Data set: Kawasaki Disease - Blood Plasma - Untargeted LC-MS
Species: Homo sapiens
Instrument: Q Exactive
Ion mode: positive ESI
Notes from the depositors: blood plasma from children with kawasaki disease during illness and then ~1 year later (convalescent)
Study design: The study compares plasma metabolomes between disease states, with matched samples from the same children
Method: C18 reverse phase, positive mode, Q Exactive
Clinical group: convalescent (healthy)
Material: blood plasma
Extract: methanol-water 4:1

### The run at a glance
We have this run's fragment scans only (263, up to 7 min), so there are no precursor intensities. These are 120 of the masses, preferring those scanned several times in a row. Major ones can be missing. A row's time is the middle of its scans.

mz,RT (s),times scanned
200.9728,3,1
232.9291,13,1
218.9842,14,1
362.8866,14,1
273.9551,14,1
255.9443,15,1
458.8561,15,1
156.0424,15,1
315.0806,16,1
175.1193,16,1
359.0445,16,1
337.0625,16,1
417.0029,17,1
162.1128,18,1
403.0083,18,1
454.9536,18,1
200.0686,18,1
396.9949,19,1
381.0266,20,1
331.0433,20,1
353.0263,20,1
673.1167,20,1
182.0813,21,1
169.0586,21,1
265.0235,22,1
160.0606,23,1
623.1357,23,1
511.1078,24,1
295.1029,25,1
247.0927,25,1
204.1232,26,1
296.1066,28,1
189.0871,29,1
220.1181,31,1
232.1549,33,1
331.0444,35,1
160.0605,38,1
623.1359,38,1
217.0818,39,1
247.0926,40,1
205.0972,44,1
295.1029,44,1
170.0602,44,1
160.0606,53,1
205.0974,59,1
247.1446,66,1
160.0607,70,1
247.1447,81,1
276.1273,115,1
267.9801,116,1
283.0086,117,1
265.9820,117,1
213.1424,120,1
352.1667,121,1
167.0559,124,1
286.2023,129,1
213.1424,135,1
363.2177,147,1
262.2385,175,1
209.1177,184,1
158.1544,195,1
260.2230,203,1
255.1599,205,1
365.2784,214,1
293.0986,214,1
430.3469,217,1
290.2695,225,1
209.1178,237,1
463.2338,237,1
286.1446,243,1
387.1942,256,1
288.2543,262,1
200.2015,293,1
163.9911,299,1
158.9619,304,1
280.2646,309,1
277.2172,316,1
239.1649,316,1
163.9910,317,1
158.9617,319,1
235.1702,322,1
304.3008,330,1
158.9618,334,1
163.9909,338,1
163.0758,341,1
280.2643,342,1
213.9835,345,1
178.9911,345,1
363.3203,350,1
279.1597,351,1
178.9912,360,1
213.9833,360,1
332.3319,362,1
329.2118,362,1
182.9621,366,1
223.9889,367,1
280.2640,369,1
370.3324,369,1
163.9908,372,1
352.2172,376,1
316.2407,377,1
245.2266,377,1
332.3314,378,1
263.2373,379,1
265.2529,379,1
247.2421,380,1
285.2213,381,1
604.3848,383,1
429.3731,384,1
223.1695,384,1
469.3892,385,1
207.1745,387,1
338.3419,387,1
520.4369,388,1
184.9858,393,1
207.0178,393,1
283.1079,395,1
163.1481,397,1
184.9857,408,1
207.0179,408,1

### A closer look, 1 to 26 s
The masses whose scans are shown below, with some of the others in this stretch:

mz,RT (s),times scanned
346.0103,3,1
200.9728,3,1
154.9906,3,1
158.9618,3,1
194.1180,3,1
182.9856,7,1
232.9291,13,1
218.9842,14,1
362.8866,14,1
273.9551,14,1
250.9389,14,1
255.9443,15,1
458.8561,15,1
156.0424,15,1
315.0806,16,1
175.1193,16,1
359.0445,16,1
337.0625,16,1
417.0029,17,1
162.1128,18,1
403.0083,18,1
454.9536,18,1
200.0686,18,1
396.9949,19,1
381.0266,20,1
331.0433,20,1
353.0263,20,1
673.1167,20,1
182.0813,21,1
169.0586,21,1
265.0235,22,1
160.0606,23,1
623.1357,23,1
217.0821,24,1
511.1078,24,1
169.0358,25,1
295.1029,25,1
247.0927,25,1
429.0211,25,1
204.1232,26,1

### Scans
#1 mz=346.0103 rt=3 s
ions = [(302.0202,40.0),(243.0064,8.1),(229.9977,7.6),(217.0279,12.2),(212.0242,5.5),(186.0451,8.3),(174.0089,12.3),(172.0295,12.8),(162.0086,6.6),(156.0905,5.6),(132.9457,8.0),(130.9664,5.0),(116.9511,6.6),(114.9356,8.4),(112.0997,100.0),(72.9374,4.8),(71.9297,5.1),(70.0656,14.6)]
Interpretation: Neutral losses: CO2 to 302.0202. Small ions: 70.0656 C4H8N+.

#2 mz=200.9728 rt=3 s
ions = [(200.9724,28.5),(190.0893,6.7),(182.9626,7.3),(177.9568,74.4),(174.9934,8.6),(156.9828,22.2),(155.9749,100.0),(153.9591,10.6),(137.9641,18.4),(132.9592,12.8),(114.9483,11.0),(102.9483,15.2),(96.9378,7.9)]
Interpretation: Likely inorganic or metal-containing ion. Confidence 0.80.

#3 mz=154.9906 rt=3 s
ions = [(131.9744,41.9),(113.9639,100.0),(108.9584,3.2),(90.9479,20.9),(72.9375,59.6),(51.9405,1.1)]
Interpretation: Likely inorganic or metal-containing ion. Confidence 0.80.

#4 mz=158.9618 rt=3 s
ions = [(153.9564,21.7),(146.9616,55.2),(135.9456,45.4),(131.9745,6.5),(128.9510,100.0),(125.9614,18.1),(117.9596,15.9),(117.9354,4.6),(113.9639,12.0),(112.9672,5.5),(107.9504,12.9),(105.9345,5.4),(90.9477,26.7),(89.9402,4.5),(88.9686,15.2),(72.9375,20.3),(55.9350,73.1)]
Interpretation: Likely salt cluster ion. Confidence 0.80.

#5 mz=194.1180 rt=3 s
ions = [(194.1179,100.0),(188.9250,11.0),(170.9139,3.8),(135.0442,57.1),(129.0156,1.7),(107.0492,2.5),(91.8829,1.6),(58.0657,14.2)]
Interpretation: Tentatively (4-carboxyphenyl)methyl-trimethylazanium, C[N+](C)(C)Cc1ccc(C(=O)O)cc1 (C11H16NO2, [M]+). Confidence 0.67.
Peak assignments: 194.1179 C11H16NO2+ precursor; 135.0442 C8H7O2+; 107.0492 C7H7O+; 58.0657 C3H8N+
Ranked candidates for C11H16NO2 [M]+: 0.67 (4-carboxyphenyl)methyl-trimethylazanium, C[N+](C)(C)Cc1ccc(C(=O)O)cc1; 0.03 (3-carboxyphenyl)methyl-trimethylazanium, C[N+](C)(C)Cc1cccc(C(=O)O)c1; 0.30 other

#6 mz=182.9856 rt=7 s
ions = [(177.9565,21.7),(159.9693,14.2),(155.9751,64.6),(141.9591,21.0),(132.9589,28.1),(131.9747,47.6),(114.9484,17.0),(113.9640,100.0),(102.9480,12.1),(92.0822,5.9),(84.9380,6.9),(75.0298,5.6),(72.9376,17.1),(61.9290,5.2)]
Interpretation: Likely inorganic or metal-containing ion. Confidence 0.80.

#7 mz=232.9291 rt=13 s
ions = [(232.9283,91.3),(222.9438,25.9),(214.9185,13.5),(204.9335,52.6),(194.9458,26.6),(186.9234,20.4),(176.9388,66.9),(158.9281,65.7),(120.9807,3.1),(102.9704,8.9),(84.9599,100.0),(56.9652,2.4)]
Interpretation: Likely inorganic or metal-containing ion. Confidence 0.80.

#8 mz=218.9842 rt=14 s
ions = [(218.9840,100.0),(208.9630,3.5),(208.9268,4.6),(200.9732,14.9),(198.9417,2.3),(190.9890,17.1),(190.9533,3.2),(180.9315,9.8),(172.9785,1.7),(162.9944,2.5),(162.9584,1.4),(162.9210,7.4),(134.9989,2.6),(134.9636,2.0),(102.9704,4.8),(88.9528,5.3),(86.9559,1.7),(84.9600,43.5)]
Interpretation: Likely inorganic or metal-containing ion. Confidence 0.80.

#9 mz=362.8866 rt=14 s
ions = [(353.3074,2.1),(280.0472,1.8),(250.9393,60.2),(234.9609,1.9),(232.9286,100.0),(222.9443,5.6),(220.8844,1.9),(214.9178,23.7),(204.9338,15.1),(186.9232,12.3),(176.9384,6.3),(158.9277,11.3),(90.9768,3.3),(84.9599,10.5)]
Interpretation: Likely inorganic or metal-containing ion. Confidence 0.80.

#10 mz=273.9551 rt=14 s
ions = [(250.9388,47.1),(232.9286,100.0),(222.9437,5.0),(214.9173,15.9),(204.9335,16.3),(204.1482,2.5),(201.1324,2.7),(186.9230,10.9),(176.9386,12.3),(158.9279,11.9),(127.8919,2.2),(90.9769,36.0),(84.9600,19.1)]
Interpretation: Likely inorganic or metal-containing ion. Confidence 0.80.

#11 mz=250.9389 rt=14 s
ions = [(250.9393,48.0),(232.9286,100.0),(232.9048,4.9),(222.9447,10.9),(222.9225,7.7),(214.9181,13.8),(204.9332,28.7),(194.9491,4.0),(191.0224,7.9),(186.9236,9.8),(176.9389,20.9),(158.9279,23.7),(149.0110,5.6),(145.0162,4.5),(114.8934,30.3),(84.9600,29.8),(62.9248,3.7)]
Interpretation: Likely inorganic or metal-containing ion. Confidence 0.80.

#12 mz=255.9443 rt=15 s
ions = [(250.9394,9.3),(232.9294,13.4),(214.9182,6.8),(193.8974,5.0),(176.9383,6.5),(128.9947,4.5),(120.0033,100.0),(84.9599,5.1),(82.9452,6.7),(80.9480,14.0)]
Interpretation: Likely inorganic or metal-containing ion. A better scan would help confirm this. Confidence 0.78.

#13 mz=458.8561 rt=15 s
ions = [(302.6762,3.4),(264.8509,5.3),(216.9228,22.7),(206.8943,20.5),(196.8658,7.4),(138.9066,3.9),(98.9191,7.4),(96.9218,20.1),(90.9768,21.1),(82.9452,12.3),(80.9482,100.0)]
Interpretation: Likely inorganic or metal-containing ion. Confidence 0.80.

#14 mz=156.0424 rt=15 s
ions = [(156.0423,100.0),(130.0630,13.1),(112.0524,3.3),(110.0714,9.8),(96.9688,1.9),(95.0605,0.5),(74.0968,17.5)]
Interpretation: Neutral losses: CO2 to 112.0524, C3H9N to 96.9688.

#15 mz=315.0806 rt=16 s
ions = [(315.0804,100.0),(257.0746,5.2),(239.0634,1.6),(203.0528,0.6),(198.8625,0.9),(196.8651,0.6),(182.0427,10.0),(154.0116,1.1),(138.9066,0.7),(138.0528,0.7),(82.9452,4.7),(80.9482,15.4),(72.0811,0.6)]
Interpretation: Likely EDTA, O=C(O)CN(CCN(CC(=O)O)CC(=O)O)CC(=O)O (C10H16N2O8, [M+Na]+).

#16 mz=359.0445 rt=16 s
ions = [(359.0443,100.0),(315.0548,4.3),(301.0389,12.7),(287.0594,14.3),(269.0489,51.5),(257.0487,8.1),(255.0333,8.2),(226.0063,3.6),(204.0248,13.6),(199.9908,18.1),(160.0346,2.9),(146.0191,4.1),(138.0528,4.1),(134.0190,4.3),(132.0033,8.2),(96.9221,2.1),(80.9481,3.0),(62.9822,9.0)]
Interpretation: Tentative formulas, best first: C15H11N4O5S+, score 0.44.

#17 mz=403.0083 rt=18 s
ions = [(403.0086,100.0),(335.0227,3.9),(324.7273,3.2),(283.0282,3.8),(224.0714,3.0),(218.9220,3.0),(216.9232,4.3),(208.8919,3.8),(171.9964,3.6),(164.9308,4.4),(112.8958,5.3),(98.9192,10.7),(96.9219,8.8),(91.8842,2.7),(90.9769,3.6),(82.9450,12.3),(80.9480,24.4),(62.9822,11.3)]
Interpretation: Likely inorganic or metal-containing ion. Confidence 0.80.

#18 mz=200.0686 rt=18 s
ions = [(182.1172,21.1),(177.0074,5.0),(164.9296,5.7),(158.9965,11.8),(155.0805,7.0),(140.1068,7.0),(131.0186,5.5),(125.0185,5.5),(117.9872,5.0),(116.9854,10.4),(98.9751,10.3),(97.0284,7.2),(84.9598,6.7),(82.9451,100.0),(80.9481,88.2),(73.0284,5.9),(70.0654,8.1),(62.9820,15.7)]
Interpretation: Ion formula C7H15KNO3+; adduct and structure open. This ion alone may not settle the call.

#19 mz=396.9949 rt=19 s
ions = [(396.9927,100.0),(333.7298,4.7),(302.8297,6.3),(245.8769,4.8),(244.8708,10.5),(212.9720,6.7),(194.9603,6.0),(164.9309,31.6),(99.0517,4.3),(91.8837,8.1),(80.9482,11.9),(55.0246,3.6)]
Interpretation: Likely inorganic or metal-containing ion. Confidence 0.80.

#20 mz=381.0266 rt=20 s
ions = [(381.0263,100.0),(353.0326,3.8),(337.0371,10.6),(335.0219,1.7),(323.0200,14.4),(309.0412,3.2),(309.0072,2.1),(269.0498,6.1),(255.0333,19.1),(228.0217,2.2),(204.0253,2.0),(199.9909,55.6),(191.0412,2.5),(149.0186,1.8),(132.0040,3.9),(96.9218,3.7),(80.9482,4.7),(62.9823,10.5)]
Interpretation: Tentative composition C14H10ClF4N2O4+. Confidence 0.64.
Peak assignments: 381.0263 C14H10ClF4N2O4+ precursor; 353.0326 C13H10ClF4N2O3+; 337.0371 C13H10ClF4N2O2+; 323.0200 C12H8ClF4N2O2+; 309.0412 C12H10ClF4N2O+; 269.0498 C12H9F2NO4+•; 255.0333 C11H9ClFN2O2+; 191.0412 C10H5F2N2+
Ranked candidates for C14H9ClF4N2O4 [M+H]+: 0.23 flufenpyr, Cc1c(C(F)(F)F)cnn(-c2cc(OCC(=O)O)c(Cl)cc2F)c1=O; 0.77 other

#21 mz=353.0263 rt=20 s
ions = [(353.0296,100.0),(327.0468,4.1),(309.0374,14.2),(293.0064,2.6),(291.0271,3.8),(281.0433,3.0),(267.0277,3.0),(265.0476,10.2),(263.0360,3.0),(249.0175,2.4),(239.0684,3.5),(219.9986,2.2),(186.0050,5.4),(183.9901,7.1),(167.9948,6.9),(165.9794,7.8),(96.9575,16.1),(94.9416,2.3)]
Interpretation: Probably not a sample metabolite as such: calcium adduct ion, CaC10H14N2O8Na+. Confidence 0.81.

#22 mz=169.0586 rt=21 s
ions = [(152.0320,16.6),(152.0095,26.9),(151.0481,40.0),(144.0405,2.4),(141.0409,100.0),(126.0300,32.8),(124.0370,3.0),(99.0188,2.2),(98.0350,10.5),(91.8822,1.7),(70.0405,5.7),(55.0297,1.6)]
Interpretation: Ion formula C5H10N2NaO3+; adduct and structure open.

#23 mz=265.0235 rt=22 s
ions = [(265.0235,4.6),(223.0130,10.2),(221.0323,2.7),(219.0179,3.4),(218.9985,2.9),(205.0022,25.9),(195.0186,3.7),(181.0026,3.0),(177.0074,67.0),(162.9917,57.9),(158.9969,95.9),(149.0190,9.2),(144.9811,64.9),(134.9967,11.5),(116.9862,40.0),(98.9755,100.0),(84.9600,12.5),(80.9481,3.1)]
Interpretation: Probably not a sample metabolite as such: calcium adduct ion, CaC7H13O8+. Confidence 0.92.

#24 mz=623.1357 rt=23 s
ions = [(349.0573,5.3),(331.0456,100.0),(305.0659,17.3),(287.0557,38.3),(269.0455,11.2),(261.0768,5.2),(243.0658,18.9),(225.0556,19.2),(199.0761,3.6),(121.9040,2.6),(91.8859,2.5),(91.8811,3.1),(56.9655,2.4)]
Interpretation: Tentative formulas, best first: C38H23O9+, score 0.45.

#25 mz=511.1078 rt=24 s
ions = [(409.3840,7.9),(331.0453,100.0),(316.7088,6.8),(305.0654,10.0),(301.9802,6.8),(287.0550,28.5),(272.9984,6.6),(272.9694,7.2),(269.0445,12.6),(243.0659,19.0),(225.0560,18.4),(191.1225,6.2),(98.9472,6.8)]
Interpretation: Neutral losses: C6H12O6 to 331.0453. Tentative formulas, best first: C18H27N2O11S2+, score 0.12.

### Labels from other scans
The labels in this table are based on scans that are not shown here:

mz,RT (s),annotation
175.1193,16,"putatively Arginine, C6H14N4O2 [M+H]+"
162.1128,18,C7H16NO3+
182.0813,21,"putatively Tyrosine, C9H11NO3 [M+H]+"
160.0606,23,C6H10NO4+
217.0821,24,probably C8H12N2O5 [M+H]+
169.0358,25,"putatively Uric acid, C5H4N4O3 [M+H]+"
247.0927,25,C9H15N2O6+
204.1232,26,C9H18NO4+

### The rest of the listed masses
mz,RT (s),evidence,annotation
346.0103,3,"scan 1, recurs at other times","unassigned (perhaps background, or a peak's tail)"
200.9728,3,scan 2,probably an inorganic or metal-containing ion
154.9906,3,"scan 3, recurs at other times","probably an inorganic or metal-containing ion (perhaps background, or a peak's tail)"
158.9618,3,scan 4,probably a salt cluster ion
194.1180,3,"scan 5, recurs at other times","tentatively (4-carboxyphenyl)methyl-trimethylazanium, C11H16NO2 [M]+, usually a lab contaminant (perhaps background, or a peak's tail)"
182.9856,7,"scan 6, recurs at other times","probably an inorganic or metal-containing ion (perhaps background, or a peak's tail)"
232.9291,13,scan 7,probably an inorganic or metal-containing ion
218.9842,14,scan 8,probably an inorganic or metal-containing ion
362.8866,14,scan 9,probably an inorganic or metal-containing ion
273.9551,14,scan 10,probably an inorganic or metal-containing ion
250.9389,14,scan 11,probably an inorganic or metal-containing ion
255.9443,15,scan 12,probably an inorganic or metal-containing ion
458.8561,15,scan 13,probably an inorganic or metal-containing ion
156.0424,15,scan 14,unassigned
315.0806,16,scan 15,"likely EDTA, C10H16N2O8 [M+Na]+, usually a lab contaminant"
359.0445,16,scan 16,unassigned
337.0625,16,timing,"probably [M+2Na-H]+ of the molecule that gives 315.0806 (likely EDTA), usually a lab contaminant"
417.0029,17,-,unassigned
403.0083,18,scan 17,probably an inorganic or metal-containing ion
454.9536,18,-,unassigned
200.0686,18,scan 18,probably C7H15KNO3+
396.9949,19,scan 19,probably an inorganic or metal-containing ion
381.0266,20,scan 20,tentatively C14H10ClF4N2O4+
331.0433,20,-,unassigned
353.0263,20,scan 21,probably a calcium adduct ion
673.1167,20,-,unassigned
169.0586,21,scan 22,probably C5H10N2NaO3+
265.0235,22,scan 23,probably a calcium adduct ion
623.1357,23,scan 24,unassigned
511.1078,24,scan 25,unassigned
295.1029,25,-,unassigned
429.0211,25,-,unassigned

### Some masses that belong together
- At 16 s, 2 masses probably come from one molecule, likely EDTA (C10H16N2O8), usually a lab contaminant: 315.0806 [M+Na]+ and 337.0625 [M+2Na-H]+.